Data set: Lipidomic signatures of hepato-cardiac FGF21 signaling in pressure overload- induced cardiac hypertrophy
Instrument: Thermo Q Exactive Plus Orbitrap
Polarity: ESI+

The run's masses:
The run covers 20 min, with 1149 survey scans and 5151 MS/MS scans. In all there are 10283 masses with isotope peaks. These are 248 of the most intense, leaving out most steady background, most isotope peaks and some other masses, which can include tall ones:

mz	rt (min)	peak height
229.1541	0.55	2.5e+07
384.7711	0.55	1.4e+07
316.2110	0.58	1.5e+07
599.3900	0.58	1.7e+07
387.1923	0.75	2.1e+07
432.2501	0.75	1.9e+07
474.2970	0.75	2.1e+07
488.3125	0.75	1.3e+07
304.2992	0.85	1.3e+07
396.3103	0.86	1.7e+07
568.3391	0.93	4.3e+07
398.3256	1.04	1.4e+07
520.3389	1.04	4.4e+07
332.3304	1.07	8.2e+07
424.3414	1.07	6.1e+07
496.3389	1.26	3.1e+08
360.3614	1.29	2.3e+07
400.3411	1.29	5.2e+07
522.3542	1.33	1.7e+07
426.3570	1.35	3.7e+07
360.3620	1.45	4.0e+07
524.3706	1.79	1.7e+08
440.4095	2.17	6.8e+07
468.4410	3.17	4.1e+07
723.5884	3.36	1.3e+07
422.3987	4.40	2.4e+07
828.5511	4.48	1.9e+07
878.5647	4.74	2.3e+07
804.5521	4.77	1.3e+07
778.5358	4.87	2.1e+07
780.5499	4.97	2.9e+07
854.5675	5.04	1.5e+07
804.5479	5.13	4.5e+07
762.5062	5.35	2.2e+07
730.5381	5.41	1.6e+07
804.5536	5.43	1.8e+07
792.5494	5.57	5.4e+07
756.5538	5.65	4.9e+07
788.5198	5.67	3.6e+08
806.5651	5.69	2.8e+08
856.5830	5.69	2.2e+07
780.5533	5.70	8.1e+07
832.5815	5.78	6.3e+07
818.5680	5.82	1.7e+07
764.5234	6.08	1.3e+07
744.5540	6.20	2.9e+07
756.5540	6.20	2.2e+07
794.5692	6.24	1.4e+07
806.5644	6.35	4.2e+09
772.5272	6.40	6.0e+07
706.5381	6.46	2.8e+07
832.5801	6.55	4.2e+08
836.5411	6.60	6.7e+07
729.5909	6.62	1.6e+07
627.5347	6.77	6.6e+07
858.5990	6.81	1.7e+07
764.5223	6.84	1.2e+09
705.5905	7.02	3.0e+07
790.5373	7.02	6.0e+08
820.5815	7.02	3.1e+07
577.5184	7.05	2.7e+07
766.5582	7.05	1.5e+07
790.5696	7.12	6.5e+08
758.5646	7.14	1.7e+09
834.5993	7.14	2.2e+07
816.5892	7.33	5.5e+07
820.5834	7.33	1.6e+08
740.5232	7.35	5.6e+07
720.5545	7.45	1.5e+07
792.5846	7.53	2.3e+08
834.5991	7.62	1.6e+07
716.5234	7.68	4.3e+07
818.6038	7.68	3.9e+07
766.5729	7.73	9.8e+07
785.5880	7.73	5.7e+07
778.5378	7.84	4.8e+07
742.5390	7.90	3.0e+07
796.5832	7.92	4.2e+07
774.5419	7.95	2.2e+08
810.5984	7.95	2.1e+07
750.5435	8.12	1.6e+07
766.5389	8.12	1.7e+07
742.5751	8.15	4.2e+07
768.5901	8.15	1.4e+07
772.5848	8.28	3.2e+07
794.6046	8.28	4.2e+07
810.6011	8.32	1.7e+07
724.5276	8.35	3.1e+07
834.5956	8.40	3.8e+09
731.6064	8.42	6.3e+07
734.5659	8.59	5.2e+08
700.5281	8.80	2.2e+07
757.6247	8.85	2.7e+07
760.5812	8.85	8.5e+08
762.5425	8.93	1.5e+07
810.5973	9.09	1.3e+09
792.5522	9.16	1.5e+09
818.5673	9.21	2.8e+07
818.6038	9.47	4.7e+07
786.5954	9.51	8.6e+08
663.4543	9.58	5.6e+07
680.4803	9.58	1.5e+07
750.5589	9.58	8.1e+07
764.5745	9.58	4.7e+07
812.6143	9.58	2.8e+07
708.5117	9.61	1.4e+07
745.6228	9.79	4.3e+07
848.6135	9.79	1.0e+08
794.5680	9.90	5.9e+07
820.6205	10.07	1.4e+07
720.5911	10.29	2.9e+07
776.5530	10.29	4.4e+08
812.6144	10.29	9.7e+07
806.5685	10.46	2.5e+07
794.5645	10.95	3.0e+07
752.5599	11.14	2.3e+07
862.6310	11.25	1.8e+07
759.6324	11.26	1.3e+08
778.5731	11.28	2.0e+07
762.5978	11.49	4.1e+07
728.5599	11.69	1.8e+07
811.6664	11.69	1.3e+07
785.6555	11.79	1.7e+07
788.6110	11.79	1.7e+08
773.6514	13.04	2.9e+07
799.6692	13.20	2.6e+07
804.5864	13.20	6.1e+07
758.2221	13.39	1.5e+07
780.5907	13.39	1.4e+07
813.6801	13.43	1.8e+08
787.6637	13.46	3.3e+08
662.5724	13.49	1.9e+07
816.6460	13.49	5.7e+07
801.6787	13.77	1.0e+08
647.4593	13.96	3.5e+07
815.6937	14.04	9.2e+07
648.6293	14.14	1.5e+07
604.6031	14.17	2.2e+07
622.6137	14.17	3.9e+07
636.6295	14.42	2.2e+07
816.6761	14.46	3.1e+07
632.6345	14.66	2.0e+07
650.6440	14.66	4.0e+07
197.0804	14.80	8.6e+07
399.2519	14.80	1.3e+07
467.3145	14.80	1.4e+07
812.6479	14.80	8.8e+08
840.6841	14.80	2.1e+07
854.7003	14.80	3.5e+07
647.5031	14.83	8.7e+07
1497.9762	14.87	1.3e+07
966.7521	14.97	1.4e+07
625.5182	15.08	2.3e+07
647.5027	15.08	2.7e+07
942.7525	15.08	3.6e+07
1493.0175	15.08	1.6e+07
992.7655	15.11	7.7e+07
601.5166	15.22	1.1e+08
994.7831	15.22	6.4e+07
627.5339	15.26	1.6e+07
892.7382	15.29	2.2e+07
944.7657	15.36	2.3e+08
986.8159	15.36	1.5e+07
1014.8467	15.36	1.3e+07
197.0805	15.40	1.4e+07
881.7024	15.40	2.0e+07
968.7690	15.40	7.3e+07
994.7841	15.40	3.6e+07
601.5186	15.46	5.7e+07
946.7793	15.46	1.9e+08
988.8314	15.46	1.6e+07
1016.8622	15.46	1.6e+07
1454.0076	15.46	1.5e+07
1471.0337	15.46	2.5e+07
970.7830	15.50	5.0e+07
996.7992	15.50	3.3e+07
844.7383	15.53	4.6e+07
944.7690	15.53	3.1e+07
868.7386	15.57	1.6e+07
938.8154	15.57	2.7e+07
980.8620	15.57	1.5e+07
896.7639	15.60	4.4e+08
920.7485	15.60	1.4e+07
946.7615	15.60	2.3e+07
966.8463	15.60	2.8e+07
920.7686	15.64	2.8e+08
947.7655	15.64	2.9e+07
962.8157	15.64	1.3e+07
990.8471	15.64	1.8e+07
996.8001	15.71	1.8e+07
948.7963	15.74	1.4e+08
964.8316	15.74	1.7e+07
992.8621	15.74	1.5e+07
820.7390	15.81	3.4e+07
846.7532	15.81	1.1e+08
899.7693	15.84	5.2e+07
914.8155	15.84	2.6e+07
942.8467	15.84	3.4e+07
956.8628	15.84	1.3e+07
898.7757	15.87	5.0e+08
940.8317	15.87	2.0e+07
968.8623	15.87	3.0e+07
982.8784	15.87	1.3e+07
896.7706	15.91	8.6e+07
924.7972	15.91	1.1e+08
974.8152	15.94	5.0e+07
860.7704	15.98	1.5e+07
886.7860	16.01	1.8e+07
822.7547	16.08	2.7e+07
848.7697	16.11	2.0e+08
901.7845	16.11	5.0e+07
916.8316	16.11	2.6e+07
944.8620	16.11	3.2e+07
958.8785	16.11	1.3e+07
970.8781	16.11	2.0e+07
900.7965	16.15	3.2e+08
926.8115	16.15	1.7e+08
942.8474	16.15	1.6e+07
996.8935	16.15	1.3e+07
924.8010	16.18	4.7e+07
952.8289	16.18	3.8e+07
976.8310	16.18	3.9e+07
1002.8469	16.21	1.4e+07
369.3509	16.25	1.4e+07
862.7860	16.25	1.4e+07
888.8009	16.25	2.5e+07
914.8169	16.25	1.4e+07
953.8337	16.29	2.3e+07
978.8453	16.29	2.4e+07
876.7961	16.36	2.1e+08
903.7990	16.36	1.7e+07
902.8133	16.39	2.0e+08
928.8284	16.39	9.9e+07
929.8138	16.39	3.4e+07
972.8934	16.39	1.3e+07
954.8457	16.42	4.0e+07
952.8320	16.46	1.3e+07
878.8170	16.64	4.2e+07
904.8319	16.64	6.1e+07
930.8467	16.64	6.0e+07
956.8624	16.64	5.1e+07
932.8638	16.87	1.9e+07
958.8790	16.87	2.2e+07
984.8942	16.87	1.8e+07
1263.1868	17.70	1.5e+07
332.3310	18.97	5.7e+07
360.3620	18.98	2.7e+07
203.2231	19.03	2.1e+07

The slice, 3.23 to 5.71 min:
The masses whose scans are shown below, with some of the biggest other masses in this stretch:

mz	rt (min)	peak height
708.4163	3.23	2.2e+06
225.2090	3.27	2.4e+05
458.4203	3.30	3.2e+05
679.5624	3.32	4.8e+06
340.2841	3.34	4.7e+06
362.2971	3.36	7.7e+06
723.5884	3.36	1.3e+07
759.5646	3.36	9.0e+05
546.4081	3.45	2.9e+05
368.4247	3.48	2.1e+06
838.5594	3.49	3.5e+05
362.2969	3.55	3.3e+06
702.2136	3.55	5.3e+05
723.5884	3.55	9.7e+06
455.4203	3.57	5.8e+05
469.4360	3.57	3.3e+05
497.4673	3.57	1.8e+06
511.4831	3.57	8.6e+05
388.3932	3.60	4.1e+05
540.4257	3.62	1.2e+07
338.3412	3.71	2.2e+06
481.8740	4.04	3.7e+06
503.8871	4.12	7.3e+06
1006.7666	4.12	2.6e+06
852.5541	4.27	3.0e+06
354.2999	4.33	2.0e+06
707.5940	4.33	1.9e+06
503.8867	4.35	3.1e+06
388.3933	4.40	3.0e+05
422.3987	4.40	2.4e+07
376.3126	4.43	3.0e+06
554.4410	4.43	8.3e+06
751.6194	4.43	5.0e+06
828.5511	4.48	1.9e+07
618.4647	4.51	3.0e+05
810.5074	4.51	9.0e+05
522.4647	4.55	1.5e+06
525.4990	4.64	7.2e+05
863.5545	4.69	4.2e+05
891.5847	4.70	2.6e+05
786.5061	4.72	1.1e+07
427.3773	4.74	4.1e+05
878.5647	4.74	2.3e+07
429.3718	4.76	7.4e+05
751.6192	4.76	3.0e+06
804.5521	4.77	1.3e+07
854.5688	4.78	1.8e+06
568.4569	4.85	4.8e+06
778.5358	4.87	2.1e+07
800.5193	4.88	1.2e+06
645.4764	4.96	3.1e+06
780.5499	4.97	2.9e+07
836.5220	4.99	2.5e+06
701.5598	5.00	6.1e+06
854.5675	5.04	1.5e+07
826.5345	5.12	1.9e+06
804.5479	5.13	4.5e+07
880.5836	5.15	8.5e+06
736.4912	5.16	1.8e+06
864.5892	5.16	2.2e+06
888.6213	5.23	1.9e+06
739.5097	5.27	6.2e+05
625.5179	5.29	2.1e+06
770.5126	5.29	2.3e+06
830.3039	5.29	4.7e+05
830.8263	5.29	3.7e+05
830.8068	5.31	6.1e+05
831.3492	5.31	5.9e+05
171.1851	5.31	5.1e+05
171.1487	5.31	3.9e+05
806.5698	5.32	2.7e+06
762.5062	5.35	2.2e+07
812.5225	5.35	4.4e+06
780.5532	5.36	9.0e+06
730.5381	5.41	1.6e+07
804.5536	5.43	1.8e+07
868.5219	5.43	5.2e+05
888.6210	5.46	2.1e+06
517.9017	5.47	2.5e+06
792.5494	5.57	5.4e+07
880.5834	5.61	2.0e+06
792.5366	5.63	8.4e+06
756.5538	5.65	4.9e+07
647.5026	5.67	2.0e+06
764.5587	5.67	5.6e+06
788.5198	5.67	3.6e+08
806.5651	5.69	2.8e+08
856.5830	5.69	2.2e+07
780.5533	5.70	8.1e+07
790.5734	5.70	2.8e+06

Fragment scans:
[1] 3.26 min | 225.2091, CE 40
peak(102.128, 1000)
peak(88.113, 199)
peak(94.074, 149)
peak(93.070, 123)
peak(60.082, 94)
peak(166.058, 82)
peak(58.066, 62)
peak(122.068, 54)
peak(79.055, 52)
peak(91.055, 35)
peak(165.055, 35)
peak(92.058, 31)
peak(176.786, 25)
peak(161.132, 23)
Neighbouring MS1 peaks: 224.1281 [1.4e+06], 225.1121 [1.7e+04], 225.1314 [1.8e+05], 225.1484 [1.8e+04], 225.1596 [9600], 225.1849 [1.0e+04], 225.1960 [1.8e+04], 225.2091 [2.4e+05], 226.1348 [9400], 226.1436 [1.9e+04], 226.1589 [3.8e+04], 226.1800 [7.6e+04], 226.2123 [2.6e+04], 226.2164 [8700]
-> Small ions: 102.128 C6H16N+, 88.113 C5H14N+, 60.082 C3H10N+, 58.066 C3H8N+. Formula: undetermined. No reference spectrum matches. The spectrum may be mixed.

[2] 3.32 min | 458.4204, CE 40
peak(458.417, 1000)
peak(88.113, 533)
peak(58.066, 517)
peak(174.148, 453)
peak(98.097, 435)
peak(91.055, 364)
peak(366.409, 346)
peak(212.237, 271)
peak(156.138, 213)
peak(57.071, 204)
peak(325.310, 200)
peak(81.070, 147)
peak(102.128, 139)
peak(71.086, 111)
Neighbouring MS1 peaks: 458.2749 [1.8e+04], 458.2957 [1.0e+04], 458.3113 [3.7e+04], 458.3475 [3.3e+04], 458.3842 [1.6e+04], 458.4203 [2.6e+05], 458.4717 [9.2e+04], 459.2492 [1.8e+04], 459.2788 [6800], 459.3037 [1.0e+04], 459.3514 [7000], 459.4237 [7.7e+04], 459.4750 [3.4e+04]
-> Ranked ion formulas (unconfirmed): C27H56NO4+ 0.88. Assuming C27H56NO4+: fragment formulas: 366.409 C25H52N+, 325.310 C21H41O2+, 212.237 C14H30N+, 174.148 C9H20NO2+, 156.138 C9H18NO+, 102.128 C6H16N+, 98.097 C6H12N+, 91.055 C7H7+, 88.113 C5H14N+, 81.070 C6H9+, 71.086 C5H11+, 58.066 C3H8N+, 57.071 C4H9+. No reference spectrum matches.

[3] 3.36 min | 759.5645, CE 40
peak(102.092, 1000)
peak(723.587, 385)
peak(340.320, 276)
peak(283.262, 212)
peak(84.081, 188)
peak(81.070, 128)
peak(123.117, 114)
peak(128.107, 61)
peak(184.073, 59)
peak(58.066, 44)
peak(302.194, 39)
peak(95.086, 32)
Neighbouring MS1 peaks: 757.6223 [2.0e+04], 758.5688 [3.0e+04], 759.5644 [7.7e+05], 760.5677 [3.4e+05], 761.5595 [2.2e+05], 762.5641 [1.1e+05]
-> Small ions: 123.117 C9H15+, 84.081 C5H10N+, 81.070 C6H9+. Often a marker: 84.081 (lysine or pipecolate immonium); isomers are possible. Formula: undetermined. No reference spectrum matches.

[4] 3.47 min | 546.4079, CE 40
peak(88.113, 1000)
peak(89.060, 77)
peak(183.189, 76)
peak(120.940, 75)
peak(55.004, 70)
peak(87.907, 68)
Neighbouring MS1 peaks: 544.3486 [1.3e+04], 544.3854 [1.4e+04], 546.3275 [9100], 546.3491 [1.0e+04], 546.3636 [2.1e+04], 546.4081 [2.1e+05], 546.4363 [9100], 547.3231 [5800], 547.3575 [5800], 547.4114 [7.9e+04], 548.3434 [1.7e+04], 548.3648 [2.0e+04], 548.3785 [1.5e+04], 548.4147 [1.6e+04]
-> Small ions: 89.060 C4H9O2+, 88.113 C5H14N+. Formula: undetermined. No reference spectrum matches.

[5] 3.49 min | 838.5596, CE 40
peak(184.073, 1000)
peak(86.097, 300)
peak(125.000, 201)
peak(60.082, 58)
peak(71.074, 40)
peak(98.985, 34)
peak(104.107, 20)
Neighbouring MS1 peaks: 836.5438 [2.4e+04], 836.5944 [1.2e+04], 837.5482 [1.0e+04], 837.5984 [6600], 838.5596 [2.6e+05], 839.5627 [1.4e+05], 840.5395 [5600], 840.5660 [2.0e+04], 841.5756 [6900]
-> Small ions: 86.097 C5H12N+, 60.082 C3H10N+. Formula: undetermined. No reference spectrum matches.

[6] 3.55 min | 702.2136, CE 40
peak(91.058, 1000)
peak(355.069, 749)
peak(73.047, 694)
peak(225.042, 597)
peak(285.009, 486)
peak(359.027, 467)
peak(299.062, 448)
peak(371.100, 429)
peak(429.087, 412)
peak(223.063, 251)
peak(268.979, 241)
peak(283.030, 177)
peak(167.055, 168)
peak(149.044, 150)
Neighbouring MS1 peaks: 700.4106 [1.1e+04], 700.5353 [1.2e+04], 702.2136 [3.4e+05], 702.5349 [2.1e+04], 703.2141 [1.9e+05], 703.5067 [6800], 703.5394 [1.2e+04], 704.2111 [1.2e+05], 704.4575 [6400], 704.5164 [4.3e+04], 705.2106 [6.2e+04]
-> Reads as siloxane background ion.

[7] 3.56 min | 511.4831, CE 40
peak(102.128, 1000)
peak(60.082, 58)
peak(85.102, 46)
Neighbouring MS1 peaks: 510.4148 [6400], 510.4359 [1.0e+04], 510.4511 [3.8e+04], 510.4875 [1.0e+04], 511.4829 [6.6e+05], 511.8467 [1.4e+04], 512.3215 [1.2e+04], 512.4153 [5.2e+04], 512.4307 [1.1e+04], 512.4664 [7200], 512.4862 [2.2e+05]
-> Ranked ion formulas (unconfirmed): C31H63N2O3+ 0.71. Top candidate: [M+H]+ of C31H62N2O3. Assuming C31H63N2O3+: assigned product ions: 102.128 C6H16N+, 85.102 C6H13+, 60.082 C3H10N+. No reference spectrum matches.

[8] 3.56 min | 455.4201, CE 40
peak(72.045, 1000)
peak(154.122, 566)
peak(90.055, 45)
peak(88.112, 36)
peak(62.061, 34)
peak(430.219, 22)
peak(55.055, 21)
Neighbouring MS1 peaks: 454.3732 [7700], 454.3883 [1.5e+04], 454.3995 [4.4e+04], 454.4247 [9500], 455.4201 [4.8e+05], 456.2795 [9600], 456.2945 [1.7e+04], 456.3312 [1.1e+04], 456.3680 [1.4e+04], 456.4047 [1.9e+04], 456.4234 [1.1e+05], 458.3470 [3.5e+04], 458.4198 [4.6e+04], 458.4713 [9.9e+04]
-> Ranked ion formulas (unconfirmed): C27H55N2O3+ 0.75. Top candidate: [M+H]+ of C27H54N2O3. Assuming C27H55N2O3+: fragments: 154.122 C9H16NO+, 90.055 C3H8NO2+, 72.045 C3H6NO+. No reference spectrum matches.

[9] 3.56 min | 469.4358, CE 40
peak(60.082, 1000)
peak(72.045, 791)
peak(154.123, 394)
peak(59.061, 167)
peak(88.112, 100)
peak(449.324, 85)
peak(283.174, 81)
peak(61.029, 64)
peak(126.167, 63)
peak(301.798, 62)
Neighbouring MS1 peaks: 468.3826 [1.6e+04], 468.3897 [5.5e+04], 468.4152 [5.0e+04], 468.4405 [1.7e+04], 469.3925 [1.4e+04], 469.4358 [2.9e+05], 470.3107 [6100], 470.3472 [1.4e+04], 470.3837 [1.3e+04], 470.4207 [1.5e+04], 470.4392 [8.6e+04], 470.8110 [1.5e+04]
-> Ranked ion formulas (unconfirmed): C28H57N2O3+ 0.74. Top candidate: [M+H]+ of C28H56N2O3. Assuming C28H57N2O3+: fragments: 154.123 C9H16NO+, 88.112 C5H14N+, 72.045 C3H6NO+, 61.029 C2H5O2+, 60.082 C3H10N+, 59.061 C2H7N2+. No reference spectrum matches.

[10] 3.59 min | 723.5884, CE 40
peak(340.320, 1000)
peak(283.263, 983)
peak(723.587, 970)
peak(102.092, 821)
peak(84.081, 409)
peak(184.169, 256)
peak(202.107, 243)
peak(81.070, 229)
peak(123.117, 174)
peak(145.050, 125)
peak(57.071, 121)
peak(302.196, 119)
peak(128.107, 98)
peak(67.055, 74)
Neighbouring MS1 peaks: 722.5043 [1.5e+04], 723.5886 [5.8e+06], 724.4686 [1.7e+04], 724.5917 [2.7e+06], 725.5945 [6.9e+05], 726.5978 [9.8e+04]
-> Tentative composition C42H79N2O7+.
Peak assignments: 57.071: C4H9+ | 67.055: C5H7+ | 81.070: C6H9+ | 84.081: C5H10N+ | 102.092: C5H12NO+ | 123.117: C9H15+ | 128.107: C7H14NO+ | 145.050: C6H9O4+ | 184.169: C11H22NO+ | 202.107: C9H16NO4+ | 283.263: C18H35O2+ | 302.196: C15H28NO5+ | 340.320: C21H42NO2+ | 723.587: C42H79N2O7+ (precursor)

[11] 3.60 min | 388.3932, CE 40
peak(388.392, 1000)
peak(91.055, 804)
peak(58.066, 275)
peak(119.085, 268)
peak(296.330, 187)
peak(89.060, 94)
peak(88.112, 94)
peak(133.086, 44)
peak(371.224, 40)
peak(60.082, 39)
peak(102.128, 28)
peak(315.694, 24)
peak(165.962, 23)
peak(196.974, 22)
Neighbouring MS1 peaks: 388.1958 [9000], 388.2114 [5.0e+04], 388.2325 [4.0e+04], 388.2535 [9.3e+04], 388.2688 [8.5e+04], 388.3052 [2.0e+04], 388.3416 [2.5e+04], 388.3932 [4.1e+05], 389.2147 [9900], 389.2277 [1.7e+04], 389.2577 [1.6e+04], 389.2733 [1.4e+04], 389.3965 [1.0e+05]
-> Likely N-Benzyldimethylstearyl ammonium, CCCCCCCCCCCCCCCCCC[N+](C)(C)Cc1ccccc1 or a close isomer (C27H50N, [M]+). Class: Benzene and substituted derivatives.
Peak assignments: 58.066: C3H8N+ | 60.082: C3H10N+ | 88.112: C5H14N+ | 91.055: C7H7+ | 119.085: C9H11+ | 388.392: C27H50N+ (precursor)

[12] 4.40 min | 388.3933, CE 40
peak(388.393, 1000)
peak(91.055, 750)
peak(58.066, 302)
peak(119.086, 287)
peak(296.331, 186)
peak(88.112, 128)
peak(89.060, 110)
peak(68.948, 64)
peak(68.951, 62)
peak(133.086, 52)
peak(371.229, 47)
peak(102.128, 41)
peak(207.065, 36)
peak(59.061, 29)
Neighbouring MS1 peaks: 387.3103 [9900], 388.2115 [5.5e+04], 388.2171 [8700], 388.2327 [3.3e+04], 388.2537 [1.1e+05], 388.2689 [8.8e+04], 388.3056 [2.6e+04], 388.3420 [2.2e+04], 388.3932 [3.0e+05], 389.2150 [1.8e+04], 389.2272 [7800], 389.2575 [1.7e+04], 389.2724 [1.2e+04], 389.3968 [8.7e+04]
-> Likely N-Benzyldimethylstearyl ammonium, CCCCCCCCCCCCCCCCCC[N+](C)(C)Cc1ccccc1 or a close isomer (C27H50N, [M]+). Class: Benzene and substituted derivatives. The spectrum may be mixed.
Peak assignments: 58.066: C3H8N+ | 88.112: C5H14N+ | 91.055: C7H7+ | 102.128: C6H16N+ | 119.086: C9H11+ | 296.331: C20H42N+ loss of C7H8 | 388.393: C27H50N+ (precursor)

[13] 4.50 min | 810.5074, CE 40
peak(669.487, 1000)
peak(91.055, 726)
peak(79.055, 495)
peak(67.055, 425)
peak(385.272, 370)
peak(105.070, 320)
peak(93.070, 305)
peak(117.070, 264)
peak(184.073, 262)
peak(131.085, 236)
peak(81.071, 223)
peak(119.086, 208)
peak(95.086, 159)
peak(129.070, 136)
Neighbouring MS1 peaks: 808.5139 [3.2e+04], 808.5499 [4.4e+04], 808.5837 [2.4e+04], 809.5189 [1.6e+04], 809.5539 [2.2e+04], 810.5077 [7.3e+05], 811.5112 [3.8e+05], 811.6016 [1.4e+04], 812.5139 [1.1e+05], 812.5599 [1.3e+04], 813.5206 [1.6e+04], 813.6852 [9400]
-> Composition C47H73NO8P+; not identified further. Class: Glycerophospholipids.
Peak assignments: 67.055: C5H7+ | 79.055: C6H7+ | 81.071: C6H9+ | 91.055: C7H7+ | 93.070: C7H9+ | 95.086: C7H11+ | 105.070: C8H9+ | 117.070: C9H9+ | 119.086: C9H11+ | 129.070: C10H9+ | 131.085: C10H11+ | 184.073: C5H15NO4P+ | 385.272: C18H42O6P+

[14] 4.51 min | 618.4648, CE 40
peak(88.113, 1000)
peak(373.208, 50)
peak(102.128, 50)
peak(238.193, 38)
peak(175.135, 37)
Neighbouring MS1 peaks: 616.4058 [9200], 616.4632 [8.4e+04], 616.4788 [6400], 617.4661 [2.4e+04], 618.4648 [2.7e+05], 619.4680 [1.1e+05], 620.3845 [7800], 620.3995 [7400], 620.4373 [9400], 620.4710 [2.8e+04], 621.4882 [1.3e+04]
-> Small ions: 102.128 C6H16N+, 88.113 C5H14N+. Formula: undetermined. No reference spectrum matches.

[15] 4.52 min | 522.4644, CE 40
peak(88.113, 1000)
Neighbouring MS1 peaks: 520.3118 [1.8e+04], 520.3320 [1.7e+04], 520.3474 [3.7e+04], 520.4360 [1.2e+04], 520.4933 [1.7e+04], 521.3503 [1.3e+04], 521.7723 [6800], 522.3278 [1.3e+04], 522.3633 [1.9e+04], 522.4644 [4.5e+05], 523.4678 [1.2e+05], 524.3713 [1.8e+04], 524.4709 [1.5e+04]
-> Small ions: 88.113 C5H14N+. Ranked ion formulas (unconfirmed): C29H65NO4P+ 0.36. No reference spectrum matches.

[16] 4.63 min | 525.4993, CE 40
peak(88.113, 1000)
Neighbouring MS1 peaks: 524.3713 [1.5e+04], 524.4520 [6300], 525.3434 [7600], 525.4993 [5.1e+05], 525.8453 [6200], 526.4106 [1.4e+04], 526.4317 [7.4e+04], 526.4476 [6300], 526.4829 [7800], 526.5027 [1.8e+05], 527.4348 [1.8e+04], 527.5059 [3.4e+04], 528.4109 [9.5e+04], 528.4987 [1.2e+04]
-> Small ions: 88.113 C5H14N+. Ranked ion formulas (unconfirmed): C32H65N2O3+ 0.74. Top candidate: [M+H]+ of C32H64N2O3. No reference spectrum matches.

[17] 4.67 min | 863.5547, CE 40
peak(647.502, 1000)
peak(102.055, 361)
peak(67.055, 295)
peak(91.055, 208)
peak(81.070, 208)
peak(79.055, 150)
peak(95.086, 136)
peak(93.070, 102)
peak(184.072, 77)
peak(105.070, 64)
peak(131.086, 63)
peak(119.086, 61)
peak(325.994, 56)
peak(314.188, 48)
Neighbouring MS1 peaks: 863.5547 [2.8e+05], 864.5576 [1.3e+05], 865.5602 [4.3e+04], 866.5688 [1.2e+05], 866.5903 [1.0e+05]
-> Small ions: 131.086 C10H11+, 119.086 C9H11+, 105.070 C8H9+, 102.055 C4H8NO2+, 95.086 C7H11+, 93.070 C7H9+, 91.055 C7H7+, 81.070 C6H9+, 79.055 C6H7+, 67.055 C5H7+. Often a marker: 91.055 (benzyl or tropylium); isomers are possible. Formula: undetermined. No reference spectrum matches.

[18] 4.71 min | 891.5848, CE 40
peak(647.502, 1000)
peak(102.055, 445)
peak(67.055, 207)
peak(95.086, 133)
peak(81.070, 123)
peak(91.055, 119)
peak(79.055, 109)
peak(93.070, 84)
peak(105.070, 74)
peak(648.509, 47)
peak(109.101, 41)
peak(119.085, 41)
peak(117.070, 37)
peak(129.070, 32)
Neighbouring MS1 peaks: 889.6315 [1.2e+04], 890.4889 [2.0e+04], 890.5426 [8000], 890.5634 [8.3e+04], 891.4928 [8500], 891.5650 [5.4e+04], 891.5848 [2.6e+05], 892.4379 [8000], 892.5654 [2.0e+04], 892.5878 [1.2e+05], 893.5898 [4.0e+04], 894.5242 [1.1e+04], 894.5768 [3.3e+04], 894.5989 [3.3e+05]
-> Small ions: 105.070 C8H9+, 102.055 C4H8NO2+, 95.086 C7H11+, 93.070 C7H9+, 91.055 C7H7+, 81.070 C6H9+, 79.055 C6H7+, 67.055 C5H7+. Formula: undetermined. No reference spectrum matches.

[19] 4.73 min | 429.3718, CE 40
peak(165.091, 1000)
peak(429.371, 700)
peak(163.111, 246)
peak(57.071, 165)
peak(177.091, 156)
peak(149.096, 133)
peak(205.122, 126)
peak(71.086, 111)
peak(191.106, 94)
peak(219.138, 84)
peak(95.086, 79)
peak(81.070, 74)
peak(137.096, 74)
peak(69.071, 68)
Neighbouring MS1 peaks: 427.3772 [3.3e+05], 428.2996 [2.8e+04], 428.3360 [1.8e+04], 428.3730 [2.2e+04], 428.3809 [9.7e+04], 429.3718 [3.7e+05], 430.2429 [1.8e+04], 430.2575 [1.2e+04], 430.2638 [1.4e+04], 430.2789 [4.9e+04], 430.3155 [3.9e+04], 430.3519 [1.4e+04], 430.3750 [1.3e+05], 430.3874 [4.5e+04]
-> Ranked ion formulas (unconfirmed): C29H49O2+ 0.84. Assuming C29H49O2+: fragment formulas: 219.138 C14H19O2+, 205.122 C13H17O2+, 191.106 C12H15O2+, 177.091 C11H13O2+, 165.091 C10H13O2+, 149.096 C10H13O+, 137.096 C9H13O+, 95.086 C7H11+, 81.070 C6H9+, 71.086 C5H11+, 69.071 C5H9+, 57.071 C4H9+. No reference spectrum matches. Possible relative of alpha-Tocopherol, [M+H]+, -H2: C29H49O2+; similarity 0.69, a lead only.

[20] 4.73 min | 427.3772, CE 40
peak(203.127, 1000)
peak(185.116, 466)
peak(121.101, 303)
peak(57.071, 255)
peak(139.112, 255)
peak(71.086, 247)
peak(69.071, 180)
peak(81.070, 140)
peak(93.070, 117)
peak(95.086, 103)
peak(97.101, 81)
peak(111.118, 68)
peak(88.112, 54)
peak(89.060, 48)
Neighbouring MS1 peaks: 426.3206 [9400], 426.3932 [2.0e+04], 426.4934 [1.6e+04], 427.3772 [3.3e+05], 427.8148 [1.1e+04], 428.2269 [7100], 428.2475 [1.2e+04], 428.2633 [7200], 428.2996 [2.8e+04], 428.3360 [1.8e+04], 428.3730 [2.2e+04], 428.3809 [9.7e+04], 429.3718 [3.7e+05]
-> Likely formula C26H50O4 ([M+H]+, ion C26H51O4+). Class: Fatty Acyls.
Peak assignments: 57.071: C4H9+ | 69.071: C5H9+ | 71.086: C5H11+ | 81.070: C6H9+ | 93.070: C7H9+ | 95.086: C7H11+ | 97.101: C7H13+ | 111.118: C8H15+ | 121.101: C9H13+ | 139.112: C9H15O+
Possible structures for C26H50O4 [M+H]+ (probability): bis (2ethylhexyl) sebacate, CCCCC(CC)COC(=O)CCCCCCCCC(=O)OCC(CC)CCCC, p=11% | Dioctyl sebacate, CCCCCCCCOC(=O)CCCCCCCCC(=O)OCCCCCCCC, p=8% | something else, p=81%

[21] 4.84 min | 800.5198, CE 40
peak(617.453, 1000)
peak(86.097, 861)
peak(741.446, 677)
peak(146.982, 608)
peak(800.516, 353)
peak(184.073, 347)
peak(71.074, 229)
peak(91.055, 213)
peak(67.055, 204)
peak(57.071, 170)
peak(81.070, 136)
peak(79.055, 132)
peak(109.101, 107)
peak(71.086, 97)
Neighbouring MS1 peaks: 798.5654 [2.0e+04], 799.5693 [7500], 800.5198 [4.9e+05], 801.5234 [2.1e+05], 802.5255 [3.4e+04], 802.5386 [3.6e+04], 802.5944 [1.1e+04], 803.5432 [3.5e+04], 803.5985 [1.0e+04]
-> Likely formula C44H76NO8P ([M+Na]+, ion C44H76NNaO8P+).
Peak assignments: 57.071: C4H9+ | 67.055: C5H7+ | 71.086: C5H11+ | 79.055: C6H7+ | 81.070: C6H9+ | 86.097: C5H12N+ | 91.055: C7H7+ | 109.101: C8H13+ | 146.982: C2H5NaO4P+ | 741.446: C41H67NaO8P+ loss of C3H9N | 800.516: C44H76NNaO8P+ (precursor)

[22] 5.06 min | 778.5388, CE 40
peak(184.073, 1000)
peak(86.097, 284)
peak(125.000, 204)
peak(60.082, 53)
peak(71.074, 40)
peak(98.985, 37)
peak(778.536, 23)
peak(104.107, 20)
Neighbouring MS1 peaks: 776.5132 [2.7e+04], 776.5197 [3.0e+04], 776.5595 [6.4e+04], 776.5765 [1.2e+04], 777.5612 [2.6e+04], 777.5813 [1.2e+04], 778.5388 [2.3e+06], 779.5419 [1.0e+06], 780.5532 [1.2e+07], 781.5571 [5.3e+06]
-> This mass peaks at the same time as that of scan 21, and together they fit one molecule, C44H76NO8P, as [M+Na]+ there and [M+H]+ here. Fragments are those of a phosphatidylcholine. Mass fits PC 36:6, C44H76NO8P, as [M+H]+.
Peak assignments: 60.082: C3H10N+ | 86.097: C5H12N+ | 125.000: C2H6O4P+ | 184.073: C5H15NO4P+ | 778.536: C44H77NO8P+ (precursor)

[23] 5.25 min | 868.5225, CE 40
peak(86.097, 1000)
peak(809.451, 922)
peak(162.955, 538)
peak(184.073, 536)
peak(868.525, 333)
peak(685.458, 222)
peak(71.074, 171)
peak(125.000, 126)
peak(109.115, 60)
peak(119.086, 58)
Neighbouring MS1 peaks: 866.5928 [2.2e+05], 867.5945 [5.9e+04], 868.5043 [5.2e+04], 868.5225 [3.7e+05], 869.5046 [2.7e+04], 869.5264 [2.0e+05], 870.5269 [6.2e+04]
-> Losses from the precursor: C3H9N to 809.451. Small ions: 119.086 C9H11+, 86.097 C5H12N+. Formula: undetermined. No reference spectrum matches.

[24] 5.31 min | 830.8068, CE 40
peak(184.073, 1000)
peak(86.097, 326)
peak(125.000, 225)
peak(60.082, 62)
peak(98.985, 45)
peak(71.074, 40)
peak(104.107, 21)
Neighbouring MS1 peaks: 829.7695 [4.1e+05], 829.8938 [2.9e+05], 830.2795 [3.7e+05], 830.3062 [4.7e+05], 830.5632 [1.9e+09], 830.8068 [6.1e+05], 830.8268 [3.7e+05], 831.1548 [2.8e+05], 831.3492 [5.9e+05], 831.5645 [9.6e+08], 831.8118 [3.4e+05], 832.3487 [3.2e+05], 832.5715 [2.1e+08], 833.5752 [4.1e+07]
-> Small ions: 86.097 C5H12N+, 60.082 C3H10N+. Formula: undetermined. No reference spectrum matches. The spectrum may be mixed.

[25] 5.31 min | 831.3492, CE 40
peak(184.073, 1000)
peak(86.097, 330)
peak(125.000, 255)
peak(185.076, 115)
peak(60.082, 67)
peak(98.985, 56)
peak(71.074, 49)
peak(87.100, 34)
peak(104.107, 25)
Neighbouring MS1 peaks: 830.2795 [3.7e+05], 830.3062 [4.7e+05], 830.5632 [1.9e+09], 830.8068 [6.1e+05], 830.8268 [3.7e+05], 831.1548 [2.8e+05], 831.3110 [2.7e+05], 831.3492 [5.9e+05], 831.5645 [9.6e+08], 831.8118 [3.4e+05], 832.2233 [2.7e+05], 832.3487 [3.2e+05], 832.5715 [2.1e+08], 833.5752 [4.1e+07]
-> Small ions: 86.097 C5H12N+, 60.082 C3H10N+. Formula: undetermined. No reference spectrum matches. The spectrum may be mixed.

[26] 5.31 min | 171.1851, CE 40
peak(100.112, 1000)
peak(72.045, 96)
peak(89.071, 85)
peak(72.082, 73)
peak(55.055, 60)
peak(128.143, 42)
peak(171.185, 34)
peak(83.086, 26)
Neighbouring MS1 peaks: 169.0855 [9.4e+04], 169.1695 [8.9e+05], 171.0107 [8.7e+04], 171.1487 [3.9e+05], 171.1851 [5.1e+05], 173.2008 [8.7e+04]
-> Likely formula C10H22N2 ([M+H]+, ion C10H23N2+).
Peak assignments: 55.055: C4H7+ | 72.082: C4H10N+ loss of C6H13N | 100.112: C6H14N+ loss of C4H9N | 128.143: C8H18N+ loss of C2H5N | 171.185: C10H23N2+ (precursor)

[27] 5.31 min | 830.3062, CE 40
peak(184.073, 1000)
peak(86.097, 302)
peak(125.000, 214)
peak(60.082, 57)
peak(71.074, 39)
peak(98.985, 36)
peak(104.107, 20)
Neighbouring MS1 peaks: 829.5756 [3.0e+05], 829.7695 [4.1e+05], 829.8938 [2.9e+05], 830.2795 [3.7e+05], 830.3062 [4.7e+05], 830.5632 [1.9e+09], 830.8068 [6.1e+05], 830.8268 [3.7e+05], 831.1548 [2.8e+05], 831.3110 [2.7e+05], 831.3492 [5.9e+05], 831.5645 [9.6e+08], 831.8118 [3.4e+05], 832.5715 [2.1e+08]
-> Small ions: 86.097 C5H12N+, 60.082 C3H10N+. Formula: undetermined. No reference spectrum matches. The spectrum may be mixed.

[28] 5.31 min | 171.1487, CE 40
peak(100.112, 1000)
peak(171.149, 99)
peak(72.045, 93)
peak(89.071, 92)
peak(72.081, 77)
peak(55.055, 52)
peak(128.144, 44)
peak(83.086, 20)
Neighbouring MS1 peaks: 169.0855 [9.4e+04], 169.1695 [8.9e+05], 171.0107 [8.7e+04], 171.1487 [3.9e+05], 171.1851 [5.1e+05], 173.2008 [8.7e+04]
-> Likely formula C9H18N2O ([M+H]+, ion C9H19N2O+). The spectrum may be mixed.
Peak assignments: 55.055: C4H7+ | 72.045: C3H6NO+ loss of C6H13N | 72.081: C4H10N+ loss of C5H9NO | 89.071: C3H9N2O+ loss of C6H10 | 100.112: C6H14N+ loss of C3H5NO | 128.144: C8H18N+ loss of HNCO | 171.149: C9H19N2O+ (precursor)
Possible structures for C9H18N2O [M+H]+ (probability): 2-amino-N-cyclohexylpropanamide, CC(N)C(=O)NC1CCCCC1, p=21% | something else, p=79%

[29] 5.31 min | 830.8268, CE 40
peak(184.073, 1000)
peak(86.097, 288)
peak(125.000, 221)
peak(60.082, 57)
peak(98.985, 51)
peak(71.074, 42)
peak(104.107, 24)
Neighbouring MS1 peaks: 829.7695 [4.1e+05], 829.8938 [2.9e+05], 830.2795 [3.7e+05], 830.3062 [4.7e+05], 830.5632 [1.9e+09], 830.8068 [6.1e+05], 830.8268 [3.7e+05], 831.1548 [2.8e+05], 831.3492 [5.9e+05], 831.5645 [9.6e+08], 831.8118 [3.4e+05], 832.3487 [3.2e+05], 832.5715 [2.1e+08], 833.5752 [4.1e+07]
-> Small ions: 86.097 C5H12N+, 60.082 C3H10N+. Formula: undetermined. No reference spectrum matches. The spectrum may be mixed.

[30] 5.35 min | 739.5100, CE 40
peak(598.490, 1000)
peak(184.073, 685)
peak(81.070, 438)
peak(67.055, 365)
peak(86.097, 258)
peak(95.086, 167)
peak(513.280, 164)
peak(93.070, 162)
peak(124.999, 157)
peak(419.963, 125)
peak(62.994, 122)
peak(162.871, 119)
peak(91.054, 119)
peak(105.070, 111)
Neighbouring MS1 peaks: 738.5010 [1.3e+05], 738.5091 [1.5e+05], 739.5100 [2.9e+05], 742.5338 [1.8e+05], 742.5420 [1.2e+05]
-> Composition C41H73NO8P+; not identified further. The selected precursor is its M+1 isotope peak.

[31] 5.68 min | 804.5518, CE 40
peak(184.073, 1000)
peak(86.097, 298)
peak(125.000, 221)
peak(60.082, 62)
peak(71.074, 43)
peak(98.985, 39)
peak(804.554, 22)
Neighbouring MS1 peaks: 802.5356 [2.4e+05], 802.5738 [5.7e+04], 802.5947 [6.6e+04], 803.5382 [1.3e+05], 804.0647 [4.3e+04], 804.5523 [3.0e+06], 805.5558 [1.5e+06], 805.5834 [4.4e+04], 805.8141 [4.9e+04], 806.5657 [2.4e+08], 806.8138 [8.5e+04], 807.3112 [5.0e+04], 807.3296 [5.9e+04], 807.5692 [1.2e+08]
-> Fragments are those of a phosphatidylcholine. Mass fits PC 38:7, C46H78NO8P, as [M+H]+. Sum composition; the individual chains are not resolved.
Peak assignments: 60.082: C3H10N+ | 86.097: C5H12N+ | 125.000: C2H6O4P+ | 184.073: C5H15NO4P+ | 804.554: C46H79NO8P+ (precursor)

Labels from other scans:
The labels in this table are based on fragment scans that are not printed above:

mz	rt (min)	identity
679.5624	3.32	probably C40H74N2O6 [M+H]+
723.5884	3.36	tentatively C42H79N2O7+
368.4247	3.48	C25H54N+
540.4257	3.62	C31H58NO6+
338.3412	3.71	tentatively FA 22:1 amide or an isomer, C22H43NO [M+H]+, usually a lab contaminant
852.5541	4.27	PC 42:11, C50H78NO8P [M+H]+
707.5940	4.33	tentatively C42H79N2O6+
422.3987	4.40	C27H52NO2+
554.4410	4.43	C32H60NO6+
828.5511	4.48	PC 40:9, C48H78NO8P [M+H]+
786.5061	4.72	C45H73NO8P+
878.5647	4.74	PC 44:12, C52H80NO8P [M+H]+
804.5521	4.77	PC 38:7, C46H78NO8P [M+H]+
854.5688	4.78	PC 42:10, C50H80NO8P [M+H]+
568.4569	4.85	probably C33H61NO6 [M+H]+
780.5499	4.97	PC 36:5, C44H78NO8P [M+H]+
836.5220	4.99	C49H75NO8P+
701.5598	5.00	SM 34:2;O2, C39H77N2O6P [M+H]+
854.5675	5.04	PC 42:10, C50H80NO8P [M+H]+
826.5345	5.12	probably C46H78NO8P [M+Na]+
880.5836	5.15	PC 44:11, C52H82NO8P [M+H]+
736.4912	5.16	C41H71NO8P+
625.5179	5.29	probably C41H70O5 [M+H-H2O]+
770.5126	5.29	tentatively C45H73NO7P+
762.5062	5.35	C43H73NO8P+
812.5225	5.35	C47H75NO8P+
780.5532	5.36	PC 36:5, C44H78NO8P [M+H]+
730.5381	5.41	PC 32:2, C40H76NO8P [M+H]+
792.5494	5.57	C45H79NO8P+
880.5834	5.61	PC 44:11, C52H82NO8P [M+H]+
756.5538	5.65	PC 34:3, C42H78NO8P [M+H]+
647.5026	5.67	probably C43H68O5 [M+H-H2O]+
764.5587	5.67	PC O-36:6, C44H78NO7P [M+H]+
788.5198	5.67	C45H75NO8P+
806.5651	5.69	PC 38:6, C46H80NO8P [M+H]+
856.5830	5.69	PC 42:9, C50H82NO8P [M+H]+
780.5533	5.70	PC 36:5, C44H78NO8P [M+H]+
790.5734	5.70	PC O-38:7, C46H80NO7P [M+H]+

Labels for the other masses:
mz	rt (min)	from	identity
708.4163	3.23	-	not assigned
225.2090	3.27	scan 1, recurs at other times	not assigned (perhaps background, or a peak's tail)
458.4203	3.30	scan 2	not assigned
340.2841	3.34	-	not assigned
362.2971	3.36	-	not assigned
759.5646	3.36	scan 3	not assigned
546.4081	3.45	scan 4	not assigned
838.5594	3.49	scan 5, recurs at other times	not assigned (perhaps background, or a peak's tail)
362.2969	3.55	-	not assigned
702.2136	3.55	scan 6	probably a siloxane background ion
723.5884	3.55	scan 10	tentatively C42H79N2O7+
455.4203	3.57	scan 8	not assigned
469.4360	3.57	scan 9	not assigned
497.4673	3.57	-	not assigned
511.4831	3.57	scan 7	not assigned
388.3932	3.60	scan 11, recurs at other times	likely N-Benzyldimethylstearyl ammonium or an isomer, C27H50N [M]+, usually a lab contaminant (perhaps background, or a peak's tail)
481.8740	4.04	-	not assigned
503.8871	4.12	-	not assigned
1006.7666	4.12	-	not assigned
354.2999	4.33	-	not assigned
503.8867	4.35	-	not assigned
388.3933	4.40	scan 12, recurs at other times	likely N-Benzyldimethylstearyl ammonium or an isomer, C27H50N [M]+ (the spectrum may be mixed), usually a lab contaminant (perhaps background, or a peak's tail)
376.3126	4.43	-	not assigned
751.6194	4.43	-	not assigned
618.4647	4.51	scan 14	not assigned
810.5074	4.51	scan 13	C47H73NO8P+
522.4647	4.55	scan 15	not assigned
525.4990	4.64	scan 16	not assigned
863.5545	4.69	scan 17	not assigned
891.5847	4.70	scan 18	not assigned
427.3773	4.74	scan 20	probably C26H50O4 [M+H]+
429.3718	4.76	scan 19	not assigned
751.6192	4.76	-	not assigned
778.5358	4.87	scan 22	PC 36:6, C44H76NO8P [M+H]+
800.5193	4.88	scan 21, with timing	probably [M+Na]+ of the molecule that gives 778.5358 (PC 36:6)
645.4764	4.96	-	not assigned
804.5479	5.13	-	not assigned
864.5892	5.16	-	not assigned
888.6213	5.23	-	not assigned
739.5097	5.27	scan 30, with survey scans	probably an isotope peak of 738.5074
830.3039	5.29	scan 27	not assigned
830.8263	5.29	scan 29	not assigned
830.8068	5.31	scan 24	not assigned
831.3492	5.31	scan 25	not assigned
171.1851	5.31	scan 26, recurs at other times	probably C10H22N2 [M+H]+ (perhaps background, or a peak's tail)
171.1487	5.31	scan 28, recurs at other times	probably C9H18N2O [M+H]+ (the spectrum may be mixed) (perhaps background, or a peak's tail)
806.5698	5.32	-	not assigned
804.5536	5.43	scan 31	PC 38:7, C46H78NO8P [M+H]+
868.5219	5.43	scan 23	not assigned
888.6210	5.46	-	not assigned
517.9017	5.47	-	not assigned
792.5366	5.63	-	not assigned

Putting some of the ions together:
- At 4.87 min, 2 masses probably come from one molecule, PC 36:6 (C44H76NO8P): 778.5358 [M+H]+ and 800.5193 [M+Na]+.